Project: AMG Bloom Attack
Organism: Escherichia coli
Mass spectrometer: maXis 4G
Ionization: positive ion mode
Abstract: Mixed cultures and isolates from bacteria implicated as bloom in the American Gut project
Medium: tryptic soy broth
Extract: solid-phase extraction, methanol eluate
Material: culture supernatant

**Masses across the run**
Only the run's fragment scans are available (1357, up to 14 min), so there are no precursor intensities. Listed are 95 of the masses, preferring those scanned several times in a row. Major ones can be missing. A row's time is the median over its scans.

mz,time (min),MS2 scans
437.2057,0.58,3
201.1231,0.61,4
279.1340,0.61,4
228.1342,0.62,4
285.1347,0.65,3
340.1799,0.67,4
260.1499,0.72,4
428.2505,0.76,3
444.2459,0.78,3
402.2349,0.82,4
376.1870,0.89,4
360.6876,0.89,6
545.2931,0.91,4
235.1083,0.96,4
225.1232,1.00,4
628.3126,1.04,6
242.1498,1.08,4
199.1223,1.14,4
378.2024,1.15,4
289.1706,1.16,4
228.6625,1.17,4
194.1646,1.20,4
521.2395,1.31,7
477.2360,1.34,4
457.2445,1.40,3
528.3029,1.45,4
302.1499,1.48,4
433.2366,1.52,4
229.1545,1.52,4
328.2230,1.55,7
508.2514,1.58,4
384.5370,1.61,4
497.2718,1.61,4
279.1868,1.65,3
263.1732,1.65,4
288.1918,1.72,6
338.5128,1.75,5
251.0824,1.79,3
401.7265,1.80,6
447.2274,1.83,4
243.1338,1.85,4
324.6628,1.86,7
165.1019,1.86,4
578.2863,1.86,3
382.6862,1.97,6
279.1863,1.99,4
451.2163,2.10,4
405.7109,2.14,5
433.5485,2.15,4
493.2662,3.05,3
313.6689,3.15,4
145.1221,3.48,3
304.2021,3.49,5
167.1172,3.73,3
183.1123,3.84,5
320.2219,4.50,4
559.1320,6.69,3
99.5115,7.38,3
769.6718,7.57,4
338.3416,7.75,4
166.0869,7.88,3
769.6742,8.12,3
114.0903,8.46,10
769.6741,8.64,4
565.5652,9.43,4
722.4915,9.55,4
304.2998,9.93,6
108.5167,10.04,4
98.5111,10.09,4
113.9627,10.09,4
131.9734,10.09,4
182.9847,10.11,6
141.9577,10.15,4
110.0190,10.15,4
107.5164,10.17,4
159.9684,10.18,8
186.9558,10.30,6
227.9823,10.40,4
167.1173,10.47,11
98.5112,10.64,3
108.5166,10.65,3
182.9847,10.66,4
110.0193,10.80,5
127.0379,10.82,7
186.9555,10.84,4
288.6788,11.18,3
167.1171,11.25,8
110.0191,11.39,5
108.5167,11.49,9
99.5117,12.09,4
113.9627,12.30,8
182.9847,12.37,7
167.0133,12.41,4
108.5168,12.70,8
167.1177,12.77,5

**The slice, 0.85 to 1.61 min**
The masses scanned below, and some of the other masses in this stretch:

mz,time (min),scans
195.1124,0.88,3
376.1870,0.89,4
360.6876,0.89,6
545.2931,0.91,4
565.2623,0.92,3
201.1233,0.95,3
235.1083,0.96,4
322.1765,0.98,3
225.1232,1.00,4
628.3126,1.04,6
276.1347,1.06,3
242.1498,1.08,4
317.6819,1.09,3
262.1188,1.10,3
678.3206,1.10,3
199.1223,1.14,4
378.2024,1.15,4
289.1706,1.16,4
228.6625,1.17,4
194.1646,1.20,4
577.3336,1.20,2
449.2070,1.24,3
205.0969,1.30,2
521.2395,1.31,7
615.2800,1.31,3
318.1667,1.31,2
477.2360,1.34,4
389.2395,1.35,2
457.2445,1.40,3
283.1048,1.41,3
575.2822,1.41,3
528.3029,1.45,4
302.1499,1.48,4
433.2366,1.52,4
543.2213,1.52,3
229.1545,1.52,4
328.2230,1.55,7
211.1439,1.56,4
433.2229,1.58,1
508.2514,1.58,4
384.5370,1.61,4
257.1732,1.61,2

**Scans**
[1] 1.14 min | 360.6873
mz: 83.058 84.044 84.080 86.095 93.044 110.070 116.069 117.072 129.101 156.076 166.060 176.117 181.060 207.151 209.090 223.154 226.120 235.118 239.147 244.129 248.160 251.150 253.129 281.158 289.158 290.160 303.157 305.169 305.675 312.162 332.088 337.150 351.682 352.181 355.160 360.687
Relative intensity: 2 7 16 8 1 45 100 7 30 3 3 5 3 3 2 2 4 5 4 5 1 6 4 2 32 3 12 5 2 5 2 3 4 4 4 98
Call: By mass alone: 116.069 C5H10NO2+, 86.095 C5H12N+, 84.080 C5H10N+. Possible markers: 84.080 (lysine or pipecolate immonium).

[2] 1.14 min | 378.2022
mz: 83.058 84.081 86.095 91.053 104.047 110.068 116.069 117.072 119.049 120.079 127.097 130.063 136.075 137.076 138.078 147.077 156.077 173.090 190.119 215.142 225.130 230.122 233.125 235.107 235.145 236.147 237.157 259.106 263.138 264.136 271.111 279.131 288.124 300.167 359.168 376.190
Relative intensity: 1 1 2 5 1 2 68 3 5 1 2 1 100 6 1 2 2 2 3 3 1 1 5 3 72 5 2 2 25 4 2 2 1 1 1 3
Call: Ion C19H28N3O5+, likely [M+H]+ of C19H27N3O5; structure open. Class: Carboxylic acids and derivatives.
Structure candidates for C19H27N3O5 [M+H]+, most likely first:
- Val-Tyr-Pro, CC(C)C(N)C(=O)NC(Cc1ccc(O)cc1)C(=O)N1CCCC1C(=O)O (27%)
- Tyr-Val-Pro, CC(C)C(NC(=O)C(N)Cc1ccc(O)cc1)C(=O)N1CCCC1C(=O)O (20%)
- not listed (53%)
Peaks:
- 263.138 C14H19N2O3+
- 136.075 C8H10NO+
- 119.049 C8H7O+
- 116.069 C5H10NO2+
- 91.053 C7H7+

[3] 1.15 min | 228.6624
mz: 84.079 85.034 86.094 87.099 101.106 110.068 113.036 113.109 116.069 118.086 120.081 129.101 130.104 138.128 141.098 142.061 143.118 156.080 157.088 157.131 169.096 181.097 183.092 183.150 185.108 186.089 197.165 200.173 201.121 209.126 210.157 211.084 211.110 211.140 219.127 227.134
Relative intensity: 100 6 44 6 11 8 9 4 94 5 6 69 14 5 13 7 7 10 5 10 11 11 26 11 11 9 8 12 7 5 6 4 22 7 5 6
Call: No annotation.

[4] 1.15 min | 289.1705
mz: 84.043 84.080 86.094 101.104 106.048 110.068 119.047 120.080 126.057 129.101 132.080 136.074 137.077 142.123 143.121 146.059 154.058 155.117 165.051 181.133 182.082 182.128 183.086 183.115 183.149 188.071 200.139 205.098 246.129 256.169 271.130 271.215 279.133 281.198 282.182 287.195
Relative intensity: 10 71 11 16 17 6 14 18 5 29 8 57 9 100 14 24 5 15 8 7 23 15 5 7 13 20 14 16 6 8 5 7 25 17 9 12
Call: By mass alone: 132.080 C9H10N+, 120.080 C8H10N+, 106.048 C3H8NO3+, 84.080 C5H10N+. Possible markers: 120.080 (phenylalanine immonium), 84.080 (lysine or pipecolate immonium).

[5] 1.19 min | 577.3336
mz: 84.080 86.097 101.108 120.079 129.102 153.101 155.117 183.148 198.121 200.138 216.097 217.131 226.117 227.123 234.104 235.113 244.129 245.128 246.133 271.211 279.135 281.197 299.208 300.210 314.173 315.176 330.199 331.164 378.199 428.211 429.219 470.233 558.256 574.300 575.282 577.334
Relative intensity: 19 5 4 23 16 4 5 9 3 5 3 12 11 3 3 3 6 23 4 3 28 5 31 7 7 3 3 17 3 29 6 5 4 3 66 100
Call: Ion C28H45N6O7+, likely [M+H]+ of C28H44N6O7; structure open. This scan alone may not settle the call.
Peaks:
- 577.334 C28H45N6O7+ precursor
- 331.164 C18H23N2O4+
- 314.173 C19H24NO3+
- 271.211 C13H27N4O2+
- 245.128 C14H17N2O2+
- 244.129 C10H18N3O4+
- 235.113 C6H15N6O4+
- 226.117 C10H16N3O3+
- 216.097 C8H14N3O4+
- 200.138 C9H18N3O2+
- 198.121 C9H16N3O2+
- 183.148 C10H19N2O+
- 155.117 C8H15N2O+
- 153.101 C8H13N2O+
- 129.102 C6H13N2O+
- 120.079 C8H10N+
- 101.108 C5H13N2+
- 86.097 C5H12N+
- 84.080 C5H10N+

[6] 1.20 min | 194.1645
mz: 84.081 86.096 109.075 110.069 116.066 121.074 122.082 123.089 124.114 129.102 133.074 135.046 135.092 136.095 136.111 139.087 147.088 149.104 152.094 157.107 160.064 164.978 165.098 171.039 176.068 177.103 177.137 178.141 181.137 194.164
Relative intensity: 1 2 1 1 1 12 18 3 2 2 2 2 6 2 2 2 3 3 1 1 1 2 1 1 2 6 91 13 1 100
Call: Ion C11H20N3+, likely [M+H]+ of C11H19N3; structure open. This scan alone may not settle the call.
Peaks:
- 194.164 C11H20N3+ precursor
- 177.137 C11H17N2+
- 135.092 C8H11N2+
- 121.074 C7H9N2+

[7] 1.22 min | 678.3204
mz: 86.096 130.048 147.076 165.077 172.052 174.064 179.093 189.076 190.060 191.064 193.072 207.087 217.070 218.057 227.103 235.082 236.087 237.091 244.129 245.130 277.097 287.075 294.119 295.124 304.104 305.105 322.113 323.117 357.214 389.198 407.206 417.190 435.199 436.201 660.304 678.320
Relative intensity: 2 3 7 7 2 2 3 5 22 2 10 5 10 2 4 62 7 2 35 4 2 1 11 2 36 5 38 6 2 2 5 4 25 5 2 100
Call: Tentative composition C29H44N9O10+.
Peaks:
- 678.320 C29H44N9O10+ precursor
- 193.072 C8H9N4O2+
- 190.060 C9H8N3O2+
- 147.076 C5H11N2O3+
- 130.048 C5H8NO3+

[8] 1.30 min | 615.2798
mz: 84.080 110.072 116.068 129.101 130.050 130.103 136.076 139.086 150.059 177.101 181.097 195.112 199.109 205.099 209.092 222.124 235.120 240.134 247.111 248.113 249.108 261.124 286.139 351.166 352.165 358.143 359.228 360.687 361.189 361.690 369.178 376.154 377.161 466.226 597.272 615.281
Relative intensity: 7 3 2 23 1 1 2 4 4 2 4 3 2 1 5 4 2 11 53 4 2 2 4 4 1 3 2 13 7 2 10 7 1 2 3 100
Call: Ion C26H43N6O9S+, likely [M+H]+ of C26H42N6O9S; structure open.
Peaks:
- 615.281 C26H43N6O9S+ precursor
- 597.272 C26H41N6O8S+
- 240.134 C11H18N3O3+
- 209.092 C10H13N2O3+
- 195.112 C10H15N2O2+
- 181.097 C9H13N2O2+
- 150.059 C5H12NO2S+
- 139.086 C7H11N2O+
- 129.101 C6H13N2O+
- 84.080 C5H10N+

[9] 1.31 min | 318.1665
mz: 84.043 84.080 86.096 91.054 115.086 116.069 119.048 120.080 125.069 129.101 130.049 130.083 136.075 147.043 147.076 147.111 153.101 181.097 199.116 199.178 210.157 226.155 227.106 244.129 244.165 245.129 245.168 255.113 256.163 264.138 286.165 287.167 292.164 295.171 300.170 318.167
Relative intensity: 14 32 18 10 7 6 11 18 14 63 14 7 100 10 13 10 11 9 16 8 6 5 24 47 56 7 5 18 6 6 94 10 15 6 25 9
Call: Tentative composition C13H24N3O6+. The call may need more than this one scan.
Structure candidates for C13H23N3O6 [M+H]+, most likely first:
- Leu-Asp-Ala, CC(C)CC(N)C(=O)NC(CC(=O)O)C(=O)NC(C)C(=O)O (9%)
- Ile-Asp-Ala, CCC(C)C(N)C(=O)NC(CC(=O)O)C(=O)NC(C)C(=O)O (5%)
- not listed (86%)
Peaks:
- 318.167 C13H24N3O6+ precursor
- 256.163 C12H22N3O3+
- 244.165 C11H22N3O3+
- 226.155 C11H20N3O2+
- 210.157 C11H20N3O+
- 199.178 C11H23N2O+
- 181.097 C9H13N2O2+
- 153.101 C8H13N2O+
- 147.111 C6H15N2O2+
- 147.076 C5H11N2O3+
- 147.043 C9H7O2+
- 136.075 C8H10NO+
- 130.049 C5H8NO3+
- 129.101 C6H13N2O+
- 125.069 C6H9N2O+
- 120.080 C8H10N+
- 119.048 C8H7O+
- 116.069 C5H10NO2+
- 115.086 C5H11N2O+
- 91.054 C7H7+
- 86.096 C5H12N+
- 84.080 C5H10N+
- 84.043 C4H6NO+

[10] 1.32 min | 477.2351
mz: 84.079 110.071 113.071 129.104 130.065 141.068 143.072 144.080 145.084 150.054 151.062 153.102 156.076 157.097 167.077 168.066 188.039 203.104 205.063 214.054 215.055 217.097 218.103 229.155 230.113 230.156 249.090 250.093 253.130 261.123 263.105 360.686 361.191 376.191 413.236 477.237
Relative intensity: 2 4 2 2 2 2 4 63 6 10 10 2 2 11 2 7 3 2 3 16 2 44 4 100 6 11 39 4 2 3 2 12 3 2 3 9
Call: Ion C20H37N4O7S+, likely [M+H]+ of C20H36N4O7S; structure open. This scan alone may not settle the call.
Peaks:
- 477.237 C20H37N4O7S+ precursor
- 230.113 C9H16N3O4+
- 229.155 C11H21N2O3+
- 157.097 C7H13N2O2+
- 150.054 C8H8NO2+
- 144.080 C10H10N+

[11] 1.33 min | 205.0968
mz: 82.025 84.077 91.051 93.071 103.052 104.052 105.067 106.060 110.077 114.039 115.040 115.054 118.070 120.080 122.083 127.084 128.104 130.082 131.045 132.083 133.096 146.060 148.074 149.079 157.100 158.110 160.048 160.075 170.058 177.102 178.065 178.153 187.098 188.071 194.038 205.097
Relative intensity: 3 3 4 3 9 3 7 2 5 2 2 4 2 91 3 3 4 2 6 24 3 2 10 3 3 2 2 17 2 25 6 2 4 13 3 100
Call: [M+H]+ of C11H12N2O2; a weak lead is O=C1CNC(=O)C(Cc2ccccc2)N1 or something close to it. Class: Carboxylic acids and derivatives.
Peaks:
- 205.097 C11H13N2O2+ precursor
- 188.071 C11H10NO2+
- 177.102 C10H13N2O+
- 160.075 C10H10NO+
- 148.074 C9H10NO+
- 120.080 C8H10N+
- 115.054 C9H7+
- 103.052 C8H7+
- 91.051 C2H7N2O2+

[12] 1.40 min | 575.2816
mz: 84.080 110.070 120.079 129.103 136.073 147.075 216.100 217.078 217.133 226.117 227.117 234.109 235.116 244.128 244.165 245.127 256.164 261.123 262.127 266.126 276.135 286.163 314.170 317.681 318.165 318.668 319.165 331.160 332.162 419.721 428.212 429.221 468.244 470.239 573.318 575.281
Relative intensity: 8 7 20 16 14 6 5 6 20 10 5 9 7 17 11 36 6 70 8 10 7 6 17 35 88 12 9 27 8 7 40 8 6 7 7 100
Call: Ion C27H39N6O8+, likely [M+H]+ of C27H38N6O8; structure open.
Structure candidates for C27H38N6O8 [M+H]+, most likely first:
- NC(=O)CCC(NC(=O)C1CCCN1C(=O)C1CCCN1C(=O)C(N)Cc1ccccc1)C(=O)NC(CO)C(=O)O (48%)
- not listed (52%)
Peaks:
- 575.281 C27H39N6O8+ precursor
- 470.239 C24H32N5O5+
- 429.221 C21H29N6O4+
- 266.126 C16H16N3O+
- 261.123 C14H17N2O3+
- 256.164 C12H22N3O3+
- 245.127 C14H17N2O2+
- 244.165 C11H22N3O3+
- 244.128 C10H18N3O4+
- 227.117 C14H15N2O+
- 226.117 C10H16N3O3+
- 217.133 C13H17N2O+
- 216.100 C13H14NO2+
- 147.075 C5H11N2O3+
- 129.103 C6H13N2O+
- 120.079 C8H10N+
- 110.070 C5H8N3+
- 84.080 C5H10N+

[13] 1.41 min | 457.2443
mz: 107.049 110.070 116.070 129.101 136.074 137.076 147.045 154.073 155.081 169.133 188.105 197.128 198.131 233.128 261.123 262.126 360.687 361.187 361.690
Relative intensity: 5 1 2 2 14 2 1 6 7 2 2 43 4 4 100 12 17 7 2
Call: [M+H]+ of C24H32N4O5; a weak lead is Mabetailiamide, CC(C)C1NC(=O)C2CCCN2C(=O)C(Cc2ccc(O)cc2)NC(=O)C2CCCN2C1=O or something close to it. Class: Carboxylic acids and derivatives.
Peaks:
- 197.128 C10H17N2O2+
- 155.081 C7H11N2O2+
- 136.074 C8H10NO+
- 107.049 C7H7O+

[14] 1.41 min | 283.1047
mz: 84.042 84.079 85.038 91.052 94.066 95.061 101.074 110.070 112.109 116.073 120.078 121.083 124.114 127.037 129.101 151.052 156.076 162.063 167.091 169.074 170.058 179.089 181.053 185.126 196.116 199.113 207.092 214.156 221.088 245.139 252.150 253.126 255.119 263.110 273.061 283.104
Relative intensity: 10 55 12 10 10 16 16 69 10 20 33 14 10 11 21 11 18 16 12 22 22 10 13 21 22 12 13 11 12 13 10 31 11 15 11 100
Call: [M+Na]+ of C14H16N2O3; a weak lead is cyclo(tyrosyl-prolyl), O=C1NC(Cc2ccc(O)cc2)C(=O)N2CCCC12 or something close to it. Another ion of the same compound would help confirm this.
Peaks:
- 283.104 C14H16N2NaO3+ precursor
- 207.092 C14H11N2+
- 156.076 C9H11NNa+
- 129.101 C6H13N2O+
- 95.061 C5H7N2+
- 84.079 C5H10N+
- 84.042 C2H7NNaO+

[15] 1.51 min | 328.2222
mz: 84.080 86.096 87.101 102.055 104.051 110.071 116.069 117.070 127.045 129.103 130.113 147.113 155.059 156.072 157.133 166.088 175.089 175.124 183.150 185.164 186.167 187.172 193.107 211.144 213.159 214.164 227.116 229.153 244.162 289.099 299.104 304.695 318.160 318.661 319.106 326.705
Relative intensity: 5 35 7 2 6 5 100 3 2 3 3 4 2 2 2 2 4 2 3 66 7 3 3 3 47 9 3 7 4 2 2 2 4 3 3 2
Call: Ion C16H30N3O4+, likely [M+H]+ of C16H29N3O4; structure open. Class: Carboxylic acids and derivatives.
Structure candidates for C16H29N3O4 [M+H]+, most likely first:
- Val-Leu-Pro, CC(C)CC(NC(=O)C(N)C(C)C)C(=O)N1CCCC1C(=O)O (29%)
- Val-Ile-Pro, CCC(C)C(NC(=O)C(N)C(C)C)C(=O)N1CCCC1C(=O)O (14%)
- Ile-Val-Pro, CCC(C)C(N)C(=O)NC(C(=O)N1CCCC1C(=O)O)C(C)C (6%)
- Leu-Val-Pro, CC(C)CC(N)C(=O)NC(C(=O)N1CCCC1C(=O)O)C(C)C (5%)
- not listed (46%)
Peaks:
- 229.153 C11H21N2O3+
- 213.159 C11H21N2O2+
- 185.164 C10H21N2O+
- 147.113 C6H15N2O2+
- 116.069 C5H10NO2+
- 110.071 C5H8N3+
- 86.096 C5H12N+
- 84.080 C5H10N+

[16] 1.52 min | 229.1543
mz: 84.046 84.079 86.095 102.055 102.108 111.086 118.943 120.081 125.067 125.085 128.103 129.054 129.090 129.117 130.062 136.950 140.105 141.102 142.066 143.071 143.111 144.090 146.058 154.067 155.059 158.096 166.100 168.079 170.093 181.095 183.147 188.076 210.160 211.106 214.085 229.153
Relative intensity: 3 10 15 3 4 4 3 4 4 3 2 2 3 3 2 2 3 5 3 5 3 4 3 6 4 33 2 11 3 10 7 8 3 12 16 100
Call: Tentative composition C11H21N2O3+. This scan alone may not settle the call.
Peaks:
- 229.153 C11H21N2O3+ precursor
- 183.147 C10H19N2O+
- 181.095 C9H13N2O2+
- 158.096 C11H12N+
- 143.071 C7H11O3+
- 141.102 C7H13N2O+
- 140.105 C8H14NO+
- 129.090 C7H13O2+
- 129.054 C6H9O3+
- 120.081 C8H10N+
- 102.055 C4H8NO2+
- 86.095 C5H12N+
- 84.079 C5H10N+
- 84.046 C4H6NO+

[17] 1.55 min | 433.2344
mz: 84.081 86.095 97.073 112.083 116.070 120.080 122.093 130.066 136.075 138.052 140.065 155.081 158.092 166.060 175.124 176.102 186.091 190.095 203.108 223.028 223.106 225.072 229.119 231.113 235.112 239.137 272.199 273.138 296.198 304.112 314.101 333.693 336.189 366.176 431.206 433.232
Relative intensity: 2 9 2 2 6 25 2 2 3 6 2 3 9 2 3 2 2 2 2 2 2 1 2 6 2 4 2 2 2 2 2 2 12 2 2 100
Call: By mass alone: 116.070 C5H10NO2+, 86.095 C5H12N+, 84.081 C5H10N+. Possible markers: 86.095 (leucine or isoleucine immonium). Tentative formulas, best first: C23H33N2O6+, score 0.26.

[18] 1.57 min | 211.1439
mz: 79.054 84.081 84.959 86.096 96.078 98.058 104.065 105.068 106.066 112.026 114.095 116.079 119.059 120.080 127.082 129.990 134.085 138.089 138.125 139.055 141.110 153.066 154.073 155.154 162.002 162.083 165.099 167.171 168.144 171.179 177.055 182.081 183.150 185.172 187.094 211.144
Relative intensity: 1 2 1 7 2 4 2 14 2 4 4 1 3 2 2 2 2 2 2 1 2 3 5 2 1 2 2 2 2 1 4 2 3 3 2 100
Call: Tentative composition C11H19N2O2+.
Structure candidates for C11H18N2O2 [M+H]+, most likely first:
- Cyclo(proline-leucine), CC(C)CC1NC(=O)C2CCCN2C1=O (34%)
- not listed (66%)
Peaks:
- 211.144 C11H19N2O2+ precursor
- 155.154 C9H19N2+
- 153.066 C7H9N2O2+
- 138.125 C9H16N+
- 138.089 C8H12NO+
- 120.080 C8H10N+
- 106.066 C7H8N+
- 105.068 C8H9+
- 98.058 C5H8NO+
- 86.096 C5H12N+
- 84.081 C5H10N+
- 79.054 C6H7+

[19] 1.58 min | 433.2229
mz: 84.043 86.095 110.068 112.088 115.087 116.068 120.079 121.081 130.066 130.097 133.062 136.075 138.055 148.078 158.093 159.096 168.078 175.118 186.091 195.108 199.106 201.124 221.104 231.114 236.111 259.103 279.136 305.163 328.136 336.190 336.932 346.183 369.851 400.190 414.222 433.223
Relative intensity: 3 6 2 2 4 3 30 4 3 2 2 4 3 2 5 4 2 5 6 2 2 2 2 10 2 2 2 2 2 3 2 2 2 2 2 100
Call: By mass alone: 116.068 C5H10NO2+, 115.087 C5H11N2O+, 86.095 C5H12N+. Possible markers: 86.095 (leucine or isoleucine immonium).

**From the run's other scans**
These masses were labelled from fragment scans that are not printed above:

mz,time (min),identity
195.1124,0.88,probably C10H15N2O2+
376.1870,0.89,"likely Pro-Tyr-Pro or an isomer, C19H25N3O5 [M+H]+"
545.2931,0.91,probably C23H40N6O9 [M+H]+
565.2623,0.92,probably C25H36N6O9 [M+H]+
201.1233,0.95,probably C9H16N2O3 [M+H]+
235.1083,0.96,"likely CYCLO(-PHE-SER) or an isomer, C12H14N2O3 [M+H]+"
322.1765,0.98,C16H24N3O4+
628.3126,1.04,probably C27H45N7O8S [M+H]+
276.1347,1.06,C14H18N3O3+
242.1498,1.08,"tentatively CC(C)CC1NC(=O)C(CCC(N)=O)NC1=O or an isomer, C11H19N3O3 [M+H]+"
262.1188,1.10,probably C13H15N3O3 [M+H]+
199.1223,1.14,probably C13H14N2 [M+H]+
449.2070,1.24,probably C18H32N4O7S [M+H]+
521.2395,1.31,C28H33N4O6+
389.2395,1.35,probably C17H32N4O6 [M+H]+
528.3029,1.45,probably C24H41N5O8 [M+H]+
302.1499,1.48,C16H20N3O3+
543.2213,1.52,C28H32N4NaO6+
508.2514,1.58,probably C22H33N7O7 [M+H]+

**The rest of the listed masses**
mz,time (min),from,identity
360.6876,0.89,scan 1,unassigned
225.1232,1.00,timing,probably [M+H-NH3]+ of the molecule that gives 242.1498 (tentatively CC(C)CC1NC(=O)C(CCC(N)=O)NC1=O or an isomer)
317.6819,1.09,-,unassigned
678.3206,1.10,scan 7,tentatively C29H44N9O10+
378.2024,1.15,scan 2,probably C19H27N3O5 [M+H]+
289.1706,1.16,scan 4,unassigned
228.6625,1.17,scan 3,unassigned
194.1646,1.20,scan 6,probably C11H19N3 [M+H]+
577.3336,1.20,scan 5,probably C28H44N6O7 [M+H]+
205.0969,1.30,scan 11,"tentatively O=C1CNC(=O)C(Cc2ccccc2)N1 or an isomer, C11H12N2O2 [M+H]+"
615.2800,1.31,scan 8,probably C26H42N6O9S [M+H]+
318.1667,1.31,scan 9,tentatively C13H24N3O6+
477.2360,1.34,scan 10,probably C20H36N4O7S [M+H]+
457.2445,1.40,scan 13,"tentatively Mabetailiamide or an isomer, C24H32N4O5 [M+H]+"
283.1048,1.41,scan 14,"tentatively cyclo(tyrosyl-prolyl) or an isomer, C14H16N2O3 [M+Na]+"
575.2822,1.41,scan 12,probably C27H38N6O8 [M+H]+
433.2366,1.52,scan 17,unassigned
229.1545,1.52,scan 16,tentatively C11H21N2O3+
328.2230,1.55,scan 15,probably C16H29N3O4 [M+H]+
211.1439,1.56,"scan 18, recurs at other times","tentatively C11H19N2O2+ (perhaps background, or a peak's tail)"
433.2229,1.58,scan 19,unassigned
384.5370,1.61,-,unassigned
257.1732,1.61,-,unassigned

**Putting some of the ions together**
- At 1.08 min, 2 masses probably come from one molecule, tentatively CC(C)CC1NC(=O)C(CCC(N)=O)NC1=O or an isomer (C11H19N3O3): 242.1498 [M+H]+ and 225.1232 [M+H-NH3]+.